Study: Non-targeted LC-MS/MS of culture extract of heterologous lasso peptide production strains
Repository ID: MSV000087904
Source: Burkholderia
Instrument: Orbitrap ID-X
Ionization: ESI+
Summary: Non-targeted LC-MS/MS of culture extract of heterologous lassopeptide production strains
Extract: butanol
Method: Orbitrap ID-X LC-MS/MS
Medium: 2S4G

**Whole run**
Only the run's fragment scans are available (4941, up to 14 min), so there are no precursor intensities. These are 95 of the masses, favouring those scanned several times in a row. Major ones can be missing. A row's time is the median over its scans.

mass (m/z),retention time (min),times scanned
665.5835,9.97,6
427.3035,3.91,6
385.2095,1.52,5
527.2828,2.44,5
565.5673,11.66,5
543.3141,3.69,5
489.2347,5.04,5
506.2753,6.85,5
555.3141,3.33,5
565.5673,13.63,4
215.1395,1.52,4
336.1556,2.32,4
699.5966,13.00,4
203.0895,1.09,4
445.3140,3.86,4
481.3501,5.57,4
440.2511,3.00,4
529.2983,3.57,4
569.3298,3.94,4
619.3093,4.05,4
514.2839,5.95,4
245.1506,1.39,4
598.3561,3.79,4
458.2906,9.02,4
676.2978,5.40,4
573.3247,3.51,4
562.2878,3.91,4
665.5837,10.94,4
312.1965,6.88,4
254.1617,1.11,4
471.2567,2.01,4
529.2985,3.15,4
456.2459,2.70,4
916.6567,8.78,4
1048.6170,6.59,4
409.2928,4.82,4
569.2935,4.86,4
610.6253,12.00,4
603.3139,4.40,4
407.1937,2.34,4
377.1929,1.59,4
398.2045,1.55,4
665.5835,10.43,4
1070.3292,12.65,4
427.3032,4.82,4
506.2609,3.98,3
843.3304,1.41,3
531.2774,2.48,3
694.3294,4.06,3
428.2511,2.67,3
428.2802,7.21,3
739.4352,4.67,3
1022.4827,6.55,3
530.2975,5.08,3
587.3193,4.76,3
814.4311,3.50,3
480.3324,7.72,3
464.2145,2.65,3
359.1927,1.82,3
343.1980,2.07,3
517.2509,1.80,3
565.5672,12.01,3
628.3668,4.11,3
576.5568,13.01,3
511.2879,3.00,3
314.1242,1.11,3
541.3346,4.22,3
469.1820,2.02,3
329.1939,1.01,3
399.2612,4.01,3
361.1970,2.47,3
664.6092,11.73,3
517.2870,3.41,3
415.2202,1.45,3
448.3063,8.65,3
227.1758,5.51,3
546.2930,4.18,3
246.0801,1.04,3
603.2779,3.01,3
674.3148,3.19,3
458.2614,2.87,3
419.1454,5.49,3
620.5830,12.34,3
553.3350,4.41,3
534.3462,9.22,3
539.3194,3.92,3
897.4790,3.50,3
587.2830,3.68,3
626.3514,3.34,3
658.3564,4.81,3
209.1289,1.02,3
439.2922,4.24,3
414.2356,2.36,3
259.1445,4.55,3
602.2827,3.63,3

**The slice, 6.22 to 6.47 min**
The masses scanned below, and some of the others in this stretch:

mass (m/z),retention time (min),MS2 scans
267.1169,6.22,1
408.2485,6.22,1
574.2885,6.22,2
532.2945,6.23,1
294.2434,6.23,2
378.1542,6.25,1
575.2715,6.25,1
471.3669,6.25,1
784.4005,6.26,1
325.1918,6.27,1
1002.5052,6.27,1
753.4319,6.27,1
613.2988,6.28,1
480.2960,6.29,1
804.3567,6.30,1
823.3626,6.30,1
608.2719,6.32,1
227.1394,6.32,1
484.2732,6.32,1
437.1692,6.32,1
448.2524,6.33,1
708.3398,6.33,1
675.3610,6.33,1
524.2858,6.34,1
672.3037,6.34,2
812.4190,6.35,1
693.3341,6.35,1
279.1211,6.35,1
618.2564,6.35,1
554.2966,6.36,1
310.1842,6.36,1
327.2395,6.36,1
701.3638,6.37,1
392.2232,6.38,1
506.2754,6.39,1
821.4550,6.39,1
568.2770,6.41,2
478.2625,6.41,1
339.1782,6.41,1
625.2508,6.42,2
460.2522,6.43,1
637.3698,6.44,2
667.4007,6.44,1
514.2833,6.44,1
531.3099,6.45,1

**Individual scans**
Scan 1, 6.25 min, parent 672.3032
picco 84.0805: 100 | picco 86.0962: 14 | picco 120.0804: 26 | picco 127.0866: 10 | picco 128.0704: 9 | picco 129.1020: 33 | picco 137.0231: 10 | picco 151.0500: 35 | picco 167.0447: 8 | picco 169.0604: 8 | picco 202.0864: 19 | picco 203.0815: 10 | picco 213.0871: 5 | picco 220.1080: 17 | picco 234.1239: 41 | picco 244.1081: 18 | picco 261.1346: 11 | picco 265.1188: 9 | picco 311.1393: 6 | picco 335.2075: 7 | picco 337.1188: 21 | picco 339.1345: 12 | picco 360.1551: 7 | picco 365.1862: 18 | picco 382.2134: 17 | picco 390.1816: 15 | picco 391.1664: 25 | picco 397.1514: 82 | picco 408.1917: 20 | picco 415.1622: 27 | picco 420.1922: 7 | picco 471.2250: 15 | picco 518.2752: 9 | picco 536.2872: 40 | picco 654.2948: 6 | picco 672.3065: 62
Small ions: 169.0604 C7H9N2O3+, 167.0447 C7H7N2O3+, 129.1020 C6H13N2O+, 128.0704 C6H10NO2+, 127.0866 C6H11N2O+, 120.0804 C8H10N+, 86.0962 C5H12N+, 84.0805 C5H10N+. Often a marker: 120.0804 (phenylalanine immonium), 84.0805 (lysine or pipecolate immonium); isomers are possible. Ranked ion formulas (unconfirmed): C36H42N5O8+ 0.26. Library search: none.

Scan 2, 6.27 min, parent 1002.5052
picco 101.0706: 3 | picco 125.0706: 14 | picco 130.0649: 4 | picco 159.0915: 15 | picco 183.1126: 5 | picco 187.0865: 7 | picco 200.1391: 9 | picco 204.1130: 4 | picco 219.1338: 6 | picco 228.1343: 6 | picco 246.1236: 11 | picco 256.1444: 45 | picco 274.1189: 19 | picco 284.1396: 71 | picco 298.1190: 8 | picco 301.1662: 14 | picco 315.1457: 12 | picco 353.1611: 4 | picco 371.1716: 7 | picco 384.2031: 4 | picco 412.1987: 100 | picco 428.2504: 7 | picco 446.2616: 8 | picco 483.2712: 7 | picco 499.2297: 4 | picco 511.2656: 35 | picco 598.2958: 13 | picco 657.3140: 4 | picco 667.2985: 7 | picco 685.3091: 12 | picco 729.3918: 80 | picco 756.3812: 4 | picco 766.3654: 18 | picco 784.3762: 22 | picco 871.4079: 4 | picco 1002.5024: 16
Small ions: 159.0915 C10H11N2+, 125.0706 C6H9N2O+. No confident formula. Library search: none.

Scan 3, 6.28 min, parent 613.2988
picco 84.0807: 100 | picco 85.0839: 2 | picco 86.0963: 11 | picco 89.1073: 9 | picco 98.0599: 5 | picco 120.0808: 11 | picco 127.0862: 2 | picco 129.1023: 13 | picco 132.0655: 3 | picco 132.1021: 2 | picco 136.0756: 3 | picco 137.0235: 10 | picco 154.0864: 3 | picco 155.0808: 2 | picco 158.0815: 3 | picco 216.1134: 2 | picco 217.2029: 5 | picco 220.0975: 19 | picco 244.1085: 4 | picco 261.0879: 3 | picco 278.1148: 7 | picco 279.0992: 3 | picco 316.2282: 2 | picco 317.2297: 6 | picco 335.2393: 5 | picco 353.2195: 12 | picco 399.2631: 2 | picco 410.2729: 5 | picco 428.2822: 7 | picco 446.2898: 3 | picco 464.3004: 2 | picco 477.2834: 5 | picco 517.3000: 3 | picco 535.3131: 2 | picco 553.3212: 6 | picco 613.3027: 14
Tentative composition C30H41N6O8+.
Assigned peaks: m/z 613.3027 precursor | m/z 428.2822 C27H34N5+ | m/z 353.2195 C17H29N4O4+ | m/z 335.2393 C13H31N6O4+ | m/z 317.2297 C13H29N6O3+ | m/z 220.0975 C12H14NO3+ | m/z 217.2029 C10H25N4O+ | m/z 137.0235 C7H5O3+ | m/z 129.1023 C6H13N2O+ | m/z 120.0808 C8H10N+ | m/z 98.0599 C5H8NO+ | m/z 89.1073 C4H13N2+ | m/z 86.0963 C5H12N+ | m/z 84.0807 C5H10N+

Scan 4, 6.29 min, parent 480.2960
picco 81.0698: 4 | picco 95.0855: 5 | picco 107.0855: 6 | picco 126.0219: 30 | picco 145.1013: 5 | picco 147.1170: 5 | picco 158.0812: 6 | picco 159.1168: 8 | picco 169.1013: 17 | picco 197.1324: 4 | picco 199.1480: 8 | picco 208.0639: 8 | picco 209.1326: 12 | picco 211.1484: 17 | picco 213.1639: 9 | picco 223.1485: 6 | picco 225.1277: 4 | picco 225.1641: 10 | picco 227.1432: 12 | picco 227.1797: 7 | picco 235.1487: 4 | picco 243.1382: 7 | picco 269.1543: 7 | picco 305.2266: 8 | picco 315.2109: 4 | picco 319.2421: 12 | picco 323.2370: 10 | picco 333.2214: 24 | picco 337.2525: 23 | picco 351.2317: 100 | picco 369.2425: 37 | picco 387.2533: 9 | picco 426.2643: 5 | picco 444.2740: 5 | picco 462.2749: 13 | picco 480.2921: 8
Tentative composition C26H42NO7+. Likely class: Steroids and steroid derivatives.
Assigned peaks: m/z 480.2921 precursor | m/z 444.2740 C26H38NO5+ | m/z 426.2643 C26H36NO4+ | m/z 387.2533 C24H35O4+ | m/z 369.2425 C24H33O3+ | m/z 351.2317 C24H31O2+ | m/z 337.2525 C24H33O+ | m/z 333.2214 C24H29O+ | m/z 323.2370 C23H31O+ | m/z 319.2421 C24H31+ | m/z 315.2109 C24H27+ | m/z 305.2266 C23H29+ | m/z 243.1382 C16H19O2+ | m/z 235.1487 C18H19+ | m/z 227.1797 C17H23+ | m/z 227.1432 C16H19O+ | m/z 225.1641 C17H21+ | m/z 225.1277 C16H17O+ | m/z 223.1485 C17H19+ | m/z 213.1639 C16H21+ | m/z 211.1484 C16H19+ | m/z 209.1326 C16H17+ | m/z 199.1480 C15H19+ | m/z 197.1324 C15H17+ | m/z 169.1013 C13H13+ | m/z 159.1168 C12H15+ | m/z 158.0812 C7H12NO3+ | m/z 147.1170 C11H15+ | m/z 145.1013 C11H13+ | m/z 107.0855 C8H11+ | m/z 95.0855 C7H11+ | m/z 81.0698 C6H9+

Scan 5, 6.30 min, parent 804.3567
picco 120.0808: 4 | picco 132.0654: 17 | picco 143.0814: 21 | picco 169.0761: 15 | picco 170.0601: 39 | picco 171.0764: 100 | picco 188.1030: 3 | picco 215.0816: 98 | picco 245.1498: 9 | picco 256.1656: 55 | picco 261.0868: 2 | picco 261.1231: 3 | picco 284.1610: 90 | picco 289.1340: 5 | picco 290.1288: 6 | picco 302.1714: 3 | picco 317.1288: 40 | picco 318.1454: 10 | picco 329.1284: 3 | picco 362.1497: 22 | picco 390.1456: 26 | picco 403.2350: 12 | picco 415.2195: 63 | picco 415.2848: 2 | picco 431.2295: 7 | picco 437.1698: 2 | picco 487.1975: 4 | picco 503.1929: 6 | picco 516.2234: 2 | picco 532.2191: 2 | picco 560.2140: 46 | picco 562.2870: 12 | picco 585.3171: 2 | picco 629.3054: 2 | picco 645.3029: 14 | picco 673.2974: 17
Small ions: 171.0764 C7H11N2O3+, 143.0814 C6H11N2O2+, 132.0654 C5H10NO3+. No confident formula. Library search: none.

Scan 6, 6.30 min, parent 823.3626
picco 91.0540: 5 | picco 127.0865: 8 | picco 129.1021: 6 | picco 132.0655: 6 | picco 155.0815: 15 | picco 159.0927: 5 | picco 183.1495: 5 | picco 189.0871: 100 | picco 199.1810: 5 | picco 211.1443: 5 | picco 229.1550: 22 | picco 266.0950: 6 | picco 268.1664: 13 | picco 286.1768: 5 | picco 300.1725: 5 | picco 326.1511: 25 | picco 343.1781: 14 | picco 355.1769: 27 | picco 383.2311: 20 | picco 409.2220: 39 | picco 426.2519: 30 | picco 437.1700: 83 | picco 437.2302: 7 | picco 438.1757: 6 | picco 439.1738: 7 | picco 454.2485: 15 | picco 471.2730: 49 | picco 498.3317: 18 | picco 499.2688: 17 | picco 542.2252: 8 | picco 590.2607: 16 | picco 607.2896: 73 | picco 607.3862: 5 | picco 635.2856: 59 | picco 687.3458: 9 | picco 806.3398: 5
Small ions: 155.0815 C7H11N2O2+, 132.0655 C5H10NO3+, 129.1021 C6H13N2O+, 127.0865 C6H11N2O+. No confident formula. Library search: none.

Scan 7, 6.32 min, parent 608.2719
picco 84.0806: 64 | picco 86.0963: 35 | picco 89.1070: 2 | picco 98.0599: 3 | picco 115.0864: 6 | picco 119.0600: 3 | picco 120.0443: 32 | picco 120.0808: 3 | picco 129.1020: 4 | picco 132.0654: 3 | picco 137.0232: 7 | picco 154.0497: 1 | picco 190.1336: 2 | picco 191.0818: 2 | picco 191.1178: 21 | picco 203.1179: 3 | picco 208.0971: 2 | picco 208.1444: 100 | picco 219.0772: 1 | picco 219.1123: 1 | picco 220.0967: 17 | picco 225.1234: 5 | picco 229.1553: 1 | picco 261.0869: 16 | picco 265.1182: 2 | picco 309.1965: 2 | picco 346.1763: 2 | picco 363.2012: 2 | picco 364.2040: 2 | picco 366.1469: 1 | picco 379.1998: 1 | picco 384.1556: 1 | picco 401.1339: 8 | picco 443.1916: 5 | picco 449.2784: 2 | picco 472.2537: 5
Small ions: 115.0864 C5H11N2O+, 86.0963 C5H12N+, 84.0806 C5H10N+. Often a marker: 86.0963 (leucine or isoleucine immonium), 84.0806 (lysine or pipecolate immonium); isomers are possible. Ranked ion formulas (unconfirmed): C31H38N5O8+ 0.13. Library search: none.

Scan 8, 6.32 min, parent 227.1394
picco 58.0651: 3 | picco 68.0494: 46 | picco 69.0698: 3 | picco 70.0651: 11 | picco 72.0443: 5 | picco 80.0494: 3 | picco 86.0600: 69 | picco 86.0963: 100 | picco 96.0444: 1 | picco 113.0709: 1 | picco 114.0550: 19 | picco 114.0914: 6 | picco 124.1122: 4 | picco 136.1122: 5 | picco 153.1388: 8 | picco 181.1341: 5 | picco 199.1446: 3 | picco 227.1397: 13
[M+H]+ of C11H18N2O3. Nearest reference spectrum cyclo(L-Leu-L-4-Hyp), CC(C)CC1NC(=O)C2CC(O)CN2C1=O; the fit is partial, so an isomer is as likely. Compound class: Carboxylic acids and derivatives.
Assigned peaks: m/z 227.1397 precursor | m/z 199.1446 C10H19N2O2+ | m/z 181.1341 C10H17N2O+ | m/z 153.1388 C9H17N2+ | m/z 136.1122 C9H14N+ | m/z 124.1122 C8H14N+ | m/z 114.0914 C6H12NO+ | m/z 114.0550 C5H8NO2+ | m/z 96.0444 C5H6NO+ | m/z 86.0963 C5H12N+ | m/z 86.0600 C4H8NO+ | m/z 80.0494 C5H6N+ | m/z 72.0443 C3H6NO+ | m/z 70.0651 C4H8N+ | m/z 69.0698 C5H9+ | m/z 68.0494 C4H6N+ | m/z 58.0651 C3H8N+

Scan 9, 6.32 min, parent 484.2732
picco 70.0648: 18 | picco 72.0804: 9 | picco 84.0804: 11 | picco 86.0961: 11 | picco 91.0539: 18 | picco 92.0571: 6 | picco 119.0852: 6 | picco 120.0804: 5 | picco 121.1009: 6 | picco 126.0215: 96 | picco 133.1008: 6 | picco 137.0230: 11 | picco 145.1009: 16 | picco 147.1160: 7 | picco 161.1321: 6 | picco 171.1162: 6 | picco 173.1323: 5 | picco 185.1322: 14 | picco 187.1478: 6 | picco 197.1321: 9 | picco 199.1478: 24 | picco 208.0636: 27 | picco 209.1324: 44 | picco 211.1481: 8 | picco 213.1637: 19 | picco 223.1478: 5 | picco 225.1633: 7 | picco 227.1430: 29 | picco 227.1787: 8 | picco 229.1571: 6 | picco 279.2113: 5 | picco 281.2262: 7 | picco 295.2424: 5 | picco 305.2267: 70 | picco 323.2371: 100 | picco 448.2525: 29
[M+H-H2O]+ of C25H43NO7S; probably CC(CC(=O)NCCS(=O)(=O)O)C1CCC2C3C(O)CC4CC(O)CCC4(C)C3CC(O)C12C or a near isomer. Likely class: Steroids and steroid derivatives.
Assigned peaks: m/z 448.2525 C25H38NO4S+ | m/z 323.2371 C23H31O+ | m/z 305.2267 C23H29+ | m/z 295.2424 C22H31+ | m/z 281.2262 C21H29+ | m/z 227.1787 C17H23+ | m/z 227.1430 C16H19O+ | m/z 225.1633 C17H21+ | m/z 223.1478 C17H19+ | m/z 213.1637 C16H21+ | m/z 211.1481 C16H19+ | m/z 209.1324 C16H17+ | m/z 208.0636 C7H14NO4S+ | m/z 199.1478 C15H19+ | m/z 197.1321 C15H17+ | m/z 187.1478 C14H19+ | m/z 185.1322 C14H17+ | m/z 173.1323 C13H17+ | m/z 171.1162 C13H15+ | m/z 161.1321 C12H17+ | m/z 147.1160 C11H15+ | m/z 145.1009 C11H13+ | m/z 137.0230 C7H5O3+ | m/z 133.1008 C10H13+ | m/z 126.0215 C2H8NO3S+ | m/z 121.1009 C9H13+ | m/z 120.0804 C8H10N+ | m/z 119.0852 C9H11+ | m/z 91.0539 C7H7+ | m/z 86.0961 C5H12N+ | m/z 84.0804 C5H10N+ | m/z 72.0804 C4H10N+ | m/z 70.0648 C4H8N+

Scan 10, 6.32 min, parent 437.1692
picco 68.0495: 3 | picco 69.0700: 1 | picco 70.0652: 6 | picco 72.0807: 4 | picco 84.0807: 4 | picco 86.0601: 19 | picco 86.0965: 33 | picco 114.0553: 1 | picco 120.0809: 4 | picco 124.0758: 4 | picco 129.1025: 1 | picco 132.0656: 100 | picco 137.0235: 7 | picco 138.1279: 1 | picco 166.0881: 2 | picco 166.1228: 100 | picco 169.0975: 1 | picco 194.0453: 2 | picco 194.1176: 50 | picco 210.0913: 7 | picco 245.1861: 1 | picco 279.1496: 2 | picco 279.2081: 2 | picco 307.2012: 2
Small ions: 166.1228 C10H16NO+, 132.0656 C5H10NO3+, 86.0965 C5H12N+, 86.0601 C4H8NO+, 70.0652 C4H8N+. Often a marker: 86.0965 (leucine or isoleucine immonium); isomers are possible. Ranked ion formulas (unconfirmed): C22H26N2NaO6+ 0.20. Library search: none.

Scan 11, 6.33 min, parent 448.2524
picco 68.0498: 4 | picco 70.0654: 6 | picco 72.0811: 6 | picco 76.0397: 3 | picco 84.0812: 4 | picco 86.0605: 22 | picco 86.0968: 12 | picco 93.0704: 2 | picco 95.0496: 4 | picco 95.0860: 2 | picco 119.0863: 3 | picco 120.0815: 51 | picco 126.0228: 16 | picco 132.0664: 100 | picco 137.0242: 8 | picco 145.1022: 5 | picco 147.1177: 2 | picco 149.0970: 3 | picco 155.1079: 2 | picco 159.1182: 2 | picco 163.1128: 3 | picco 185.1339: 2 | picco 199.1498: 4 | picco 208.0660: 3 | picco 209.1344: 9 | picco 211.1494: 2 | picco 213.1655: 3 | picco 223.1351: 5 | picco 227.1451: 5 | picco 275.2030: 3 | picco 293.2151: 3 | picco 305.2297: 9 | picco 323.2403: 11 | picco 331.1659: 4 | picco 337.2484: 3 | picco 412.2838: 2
Tentative composition C25H38NO4S+. This ion alone may not settle the call.
Assigned peaks: m/z 323.2403 C20H35OS+ | m/z 305.2297 C20H33S+ | m/z 145.1022 C11H13+ | m/z 137.0242 C7H5O3+ | m/z 132.0664 C5H10NO3+ | m/z 126.0228 C2H8NO3S+ | m/z 120.0815 C8H10N+ | m/z 95.0496 C6H7O+ | m/z 86.0968 C5H12N+ | m/z 86.0605 C4H8NO+ | m/z 84.0812 C5H10N+ | m/z 72.0811 C4H10N+ | m/z 70.0654 C4H8N+

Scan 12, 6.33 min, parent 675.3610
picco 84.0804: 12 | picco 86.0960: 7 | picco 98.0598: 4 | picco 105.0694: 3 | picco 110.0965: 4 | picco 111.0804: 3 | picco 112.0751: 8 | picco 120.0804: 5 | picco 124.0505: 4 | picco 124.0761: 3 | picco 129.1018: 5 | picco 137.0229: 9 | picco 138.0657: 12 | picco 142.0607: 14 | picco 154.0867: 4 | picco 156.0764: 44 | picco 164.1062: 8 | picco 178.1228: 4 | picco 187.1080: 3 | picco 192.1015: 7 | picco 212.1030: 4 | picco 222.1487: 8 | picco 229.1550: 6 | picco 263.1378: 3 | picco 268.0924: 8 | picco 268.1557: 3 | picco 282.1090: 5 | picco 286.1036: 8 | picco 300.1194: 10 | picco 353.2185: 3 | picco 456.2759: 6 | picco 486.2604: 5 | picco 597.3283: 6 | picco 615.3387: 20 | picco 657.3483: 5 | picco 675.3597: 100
Mass differences fit C2H4O2 to 615.3387. Ranked ion formulas (unconfirmed): C33H46F3N8O4+ 0.78; C34H51N4O10+ 0.21. Top candidate: [M+H]+ of C33H45F3N8O4. If C33H46F3N8O4+: fragment formulas: 657.3483 C33H44F3N8O3+, 615.3387 C31H42F3N8O2+, 597.3283 C31H40F3N8O+, 353.2185 C17H29N4O4+, 268.1557 C15H18N5+, 268.0924 C17H12F2N+, 229.1550 C11H21N2O3+, 222.1487 C13H20NO2+, 212.1030 C9H14N3O3+, 187.1080 C8H15N2O3+, 178.1228 C11H16NO+, 156.0764 C6H10N3O2+, 142.0607 C5H8N3O2+, 138.0657 C6H8N3O+, 137.0229 C7H5O3+, 129.1018 C6H13N2O+, 124.0505 C5H6N3O+, 120.0804 C8H10N+, 112.0751 C6H10NO+, 111.0804 C7H11O+, 110.0965 C7H12N+, 105.0694 C8H9+, 98.0598 C5H8NO+, 86.0960 C5H12N+, 84.0804 C5H10N+. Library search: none.

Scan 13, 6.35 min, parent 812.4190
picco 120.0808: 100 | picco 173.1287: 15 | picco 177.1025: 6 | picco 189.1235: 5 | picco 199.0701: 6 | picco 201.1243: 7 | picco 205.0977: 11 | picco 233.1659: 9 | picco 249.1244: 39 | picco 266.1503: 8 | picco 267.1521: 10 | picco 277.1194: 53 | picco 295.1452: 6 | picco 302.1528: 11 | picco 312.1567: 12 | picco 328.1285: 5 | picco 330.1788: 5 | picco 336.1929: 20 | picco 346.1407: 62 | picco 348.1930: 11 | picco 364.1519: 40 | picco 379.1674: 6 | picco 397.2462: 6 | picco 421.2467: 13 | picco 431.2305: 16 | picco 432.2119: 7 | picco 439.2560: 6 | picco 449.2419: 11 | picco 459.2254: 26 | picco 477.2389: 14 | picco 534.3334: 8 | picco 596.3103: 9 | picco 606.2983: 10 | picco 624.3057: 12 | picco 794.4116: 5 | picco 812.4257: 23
Small ions: 173.1287 C8H17N2O2+, 120.0808 C8H10N+. Often a marker: 120.0808 (phenylalanine immonium); isomers are possible. No confident formula. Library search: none.

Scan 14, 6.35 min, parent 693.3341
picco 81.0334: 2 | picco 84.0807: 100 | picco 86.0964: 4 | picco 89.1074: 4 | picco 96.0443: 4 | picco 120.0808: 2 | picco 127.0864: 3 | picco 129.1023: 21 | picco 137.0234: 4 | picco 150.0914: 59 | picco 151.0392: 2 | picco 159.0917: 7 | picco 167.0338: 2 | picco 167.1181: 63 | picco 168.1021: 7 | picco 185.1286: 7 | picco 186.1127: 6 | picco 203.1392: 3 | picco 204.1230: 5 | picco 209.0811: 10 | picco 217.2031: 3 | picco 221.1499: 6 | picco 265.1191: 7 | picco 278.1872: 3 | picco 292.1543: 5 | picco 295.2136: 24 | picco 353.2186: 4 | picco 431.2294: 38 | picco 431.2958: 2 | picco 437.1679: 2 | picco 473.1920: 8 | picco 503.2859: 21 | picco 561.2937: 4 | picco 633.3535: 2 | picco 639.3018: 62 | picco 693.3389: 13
Mass differences fit 3 H2O to 639.3018. Small ions: 167.1181 C9H15N2O+, 159.0917 C10H11N2+, 150.0914 C9H12NO+, 129.1023 C6H13N2O+, 84.0807 C5H10N+. Often a marker: 84.0807 (lysine or pipecolate immonium); isomers are possible. No confident formula. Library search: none.

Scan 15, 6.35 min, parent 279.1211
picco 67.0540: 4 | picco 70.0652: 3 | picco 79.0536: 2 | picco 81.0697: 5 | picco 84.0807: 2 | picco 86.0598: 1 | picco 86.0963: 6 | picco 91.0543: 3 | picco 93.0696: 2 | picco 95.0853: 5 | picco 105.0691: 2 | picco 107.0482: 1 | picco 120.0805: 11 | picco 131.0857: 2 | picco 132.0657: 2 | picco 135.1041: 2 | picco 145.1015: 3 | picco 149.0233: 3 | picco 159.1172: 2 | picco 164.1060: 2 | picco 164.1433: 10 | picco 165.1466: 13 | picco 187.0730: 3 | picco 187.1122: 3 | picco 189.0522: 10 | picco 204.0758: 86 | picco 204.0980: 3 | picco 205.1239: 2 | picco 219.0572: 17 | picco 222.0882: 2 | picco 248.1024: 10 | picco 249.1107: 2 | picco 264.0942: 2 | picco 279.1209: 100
Small ions: 120.0805 C8H10N+, 95.0853 C7H11+, 86.0963 C5H12N+, 81.0697 C6H9+, 67.0540 C5H7+. No confident formula. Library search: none.

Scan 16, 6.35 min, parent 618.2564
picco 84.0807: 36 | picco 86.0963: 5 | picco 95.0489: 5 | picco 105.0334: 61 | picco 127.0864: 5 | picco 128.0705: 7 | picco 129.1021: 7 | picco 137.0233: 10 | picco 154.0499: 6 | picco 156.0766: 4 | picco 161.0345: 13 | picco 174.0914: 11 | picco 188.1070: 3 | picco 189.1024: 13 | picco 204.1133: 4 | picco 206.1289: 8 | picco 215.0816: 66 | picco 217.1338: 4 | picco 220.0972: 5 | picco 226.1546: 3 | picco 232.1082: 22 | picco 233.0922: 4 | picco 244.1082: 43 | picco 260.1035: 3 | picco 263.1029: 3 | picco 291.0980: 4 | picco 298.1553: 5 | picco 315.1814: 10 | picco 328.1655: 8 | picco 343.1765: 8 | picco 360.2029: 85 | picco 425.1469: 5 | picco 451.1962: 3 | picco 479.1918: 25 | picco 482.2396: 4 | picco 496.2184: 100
Small ions: 154.0499 C7H8NO3+, 129.1021 C6H13N2O+, 128.0705 C6H10NO2+, 127.0864 C6H11N2O+, 86.0963 C5H12N+, 84.0807 C5H10N+. Often a marker: 84.0807 (lysine or pipecolate immonium); isomers are possible. Ranked ion formulas (unconfirmed): C32H36N5O8+ 0.11. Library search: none.

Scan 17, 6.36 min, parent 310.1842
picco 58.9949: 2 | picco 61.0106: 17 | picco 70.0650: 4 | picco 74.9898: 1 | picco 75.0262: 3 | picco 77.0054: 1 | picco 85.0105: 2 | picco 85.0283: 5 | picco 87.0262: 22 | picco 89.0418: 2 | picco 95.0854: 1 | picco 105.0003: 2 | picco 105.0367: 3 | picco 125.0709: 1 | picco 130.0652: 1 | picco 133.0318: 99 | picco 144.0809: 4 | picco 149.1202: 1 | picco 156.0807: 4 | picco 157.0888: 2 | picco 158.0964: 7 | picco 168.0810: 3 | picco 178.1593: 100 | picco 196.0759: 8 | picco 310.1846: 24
Ranked ion formulas (unconfirmed): C17H28NO2S+ 0.82. Top candidate: [M+H]+ of C17H27NO2S. If C17H28NO2S+: assigned product ions: 178.1593 C12H20N+, 158.0964 C11H12N+, 144.0809 C10H10N+, 133.0318 C5H9O2S+, 87.0262 C4H7S+, 85.0283 C4H5O2+, 61.0106 C2H5S+. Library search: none.

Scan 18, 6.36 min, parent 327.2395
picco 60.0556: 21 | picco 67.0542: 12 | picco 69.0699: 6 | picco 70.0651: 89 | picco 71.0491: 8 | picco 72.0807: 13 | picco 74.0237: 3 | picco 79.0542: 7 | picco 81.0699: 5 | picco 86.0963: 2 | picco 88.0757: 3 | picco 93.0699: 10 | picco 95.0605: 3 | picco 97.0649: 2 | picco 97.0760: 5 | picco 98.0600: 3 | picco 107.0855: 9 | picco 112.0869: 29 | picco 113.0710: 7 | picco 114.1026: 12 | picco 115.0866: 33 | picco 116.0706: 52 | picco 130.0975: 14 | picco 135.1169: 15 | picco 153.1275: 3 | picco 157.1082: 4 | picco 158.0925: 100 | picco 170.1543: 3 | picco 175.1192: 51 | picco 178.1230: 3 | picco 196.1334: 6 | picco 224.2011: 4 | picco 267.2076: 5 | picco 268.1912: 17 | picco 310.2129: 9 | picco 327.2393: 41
C16H31N4O3+; most likely C16H30N4O3 as [M+H]+. No structure assigned. Likely class: Carboxylic acids and derivatives.
Assigned peaks: m/z 327.2393 precursor | m/z 310.2129 C16H28N3O3+ | m/z 268.1912 C15H26NO3+ | m/z 267.2076 C15H27N2O2+ | m/z 196.1334 C11H18NO2+ | m/z 175.1192 C6H15N4O2+ | m/z 158.0925 C6H12N3O2+ | m/z 135.1169 C10H15+ | m/z 130.0975 C5H12N3O+ | m/z 116.0706 C5H10NO2+ | m/z 115.0866 C5H11N2O+ | m/z 114.1026 C5H12N3+ | m/z 113.0710 C5H9N2O+ | m/z 112.0869 C5H10N3+ | m/z 107.0855 C8H11+ | m/z 97.0760 C5H9N2+ | m/z 93.0699 C7H9+ | m/z 81.0699 C6H9+ | m/z 79.0542 C6H7+ | m/z 72.0807 C4H10N+ | m/z 71.0491 C4H7O+ | m/z 70.0651 C4H8N+ | m/z 69.0699 C5H9+ | m/z 67.0542 C5H7+

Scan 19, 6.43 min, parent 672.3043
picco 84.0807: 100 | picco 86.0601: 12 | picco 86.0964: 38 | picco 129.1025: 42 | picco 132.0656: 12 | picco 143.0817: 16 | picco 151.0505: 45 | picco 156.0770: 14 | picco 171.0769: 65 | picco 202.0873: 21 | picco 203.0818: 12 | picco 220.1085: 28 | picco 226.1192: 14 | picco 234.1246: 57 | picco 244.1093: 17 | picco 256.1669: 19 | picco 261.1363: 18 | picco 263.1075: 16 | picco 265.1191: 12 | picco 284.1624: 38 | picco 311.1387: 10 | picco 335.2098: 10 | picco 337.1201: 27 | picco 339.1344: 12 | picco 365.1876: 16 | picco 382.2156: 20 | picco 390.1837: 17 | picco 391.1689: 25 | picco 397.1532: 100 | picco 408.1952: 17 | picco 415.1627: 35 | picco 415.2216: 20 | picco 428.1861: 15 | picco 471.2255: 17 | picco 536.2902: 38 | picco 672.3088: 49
Small ions: 171.0769 C7H11N2O3+, 156.0770 C6H10N3O2+, 143.0817 C6H11N2O2+, 132.0656 C5H10NO3+, 129.1025 C6H13N2O+, 86.0964 C5H12N+, 86.0601 C4H8NO+, 84.0807 C5H10N+. Often a marker: 86.0964 (leucine or isoleucine immonium), 84.0807 (lysine or pipecolate immonium); isomers are possible. No confident formula. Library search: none.

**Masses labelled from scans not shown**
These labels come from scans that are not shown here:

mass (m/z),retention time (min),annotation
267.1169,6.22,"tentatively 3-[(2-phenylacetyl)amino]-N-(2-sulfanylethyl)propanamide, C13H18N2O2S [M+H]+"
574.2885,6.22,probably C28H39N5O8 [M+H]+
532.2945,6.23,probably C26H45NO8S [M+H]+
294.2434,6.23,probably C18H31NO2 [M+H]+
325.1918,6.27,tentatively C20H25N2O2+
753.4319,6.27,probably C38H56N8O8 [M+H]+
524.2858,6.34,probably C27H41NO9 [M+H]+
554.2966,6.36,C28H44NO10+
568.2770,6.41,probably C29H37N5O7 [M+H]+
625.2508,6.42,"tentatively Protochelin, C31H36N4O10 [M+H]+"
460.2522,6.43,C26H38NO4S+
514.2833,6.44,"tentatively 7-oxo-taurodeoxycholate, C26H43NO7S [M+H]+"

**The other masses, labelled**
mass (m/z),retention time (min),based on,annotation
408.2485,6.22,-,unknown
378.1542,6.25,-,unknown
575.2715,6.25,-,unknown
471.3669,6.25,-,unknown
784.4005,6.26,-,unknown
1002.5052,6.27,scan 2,unknown
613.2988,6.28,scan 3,tentatively C30H41N6O8+
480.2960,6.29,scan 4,tentatively C26H42NO7+
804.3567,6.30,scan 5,unknown
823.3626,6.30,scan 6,unknown
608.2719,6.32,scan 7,unknown
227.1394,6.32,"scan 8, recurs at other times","tentatively cyclo(L-Leu-L-4-Hyp) or an isomer, C11H18N2O3 [M+H]+ (perhaps background, or a peak's tail)"
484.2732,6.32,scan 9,"likely CC(CC(=O)NCCS(=O)(=O)O)C1CCC2C3C(O)CC4CC(O)CCC4(C)C3CC(O)C12C or an isomer, C25H43NO7S [M+H-H2O]+"
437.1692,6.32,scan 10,unknown
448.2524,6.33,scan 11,tentatively C25H38NO4S+
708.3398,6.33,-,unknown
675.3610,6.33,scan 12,unknown
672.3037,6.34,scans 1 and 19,unknown
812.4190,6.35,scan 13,unknown
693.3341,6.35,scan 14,unknown
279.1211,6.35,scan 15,unknown
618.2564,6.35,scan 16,unknown
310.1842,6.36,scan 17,unknown
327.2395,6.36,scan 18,probably C16H30N4O3 [M+H]+
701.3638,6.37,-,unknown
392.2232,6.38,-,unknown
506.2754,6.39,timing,probably [M+H-H2O]+ of the molecule that gives 524.2858 (C27H41NO9)
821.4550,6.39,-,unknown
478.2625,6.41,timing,probably [M+H-2H2O]+ of the molecule that gives 514.2833 (tentatively 7-oxo-taurodeoxycholate)
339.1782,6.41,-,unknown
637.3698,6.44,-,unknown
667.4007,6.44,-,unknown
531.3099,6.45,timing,probably [M+NH4]+ of the molecule that gives 514.2833 (tentatively 7-oxo-taurodeoxycholate)

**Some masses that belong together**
- At 6.34 min, 2 masses probably come from one molecule, C27H41NO9: 524.2858 [M+H]+ and 506.2754 [M+H-H2O]+.
- At 6.44 min, 3 masses probably come from one molecule, tentatively 7-oxo-taurodeoxycholate (C26H43NO7S): 514.2833 [M+H]+, 531.3099 [M+NH4]+ and 478.2625 [M+H-2H2O]+.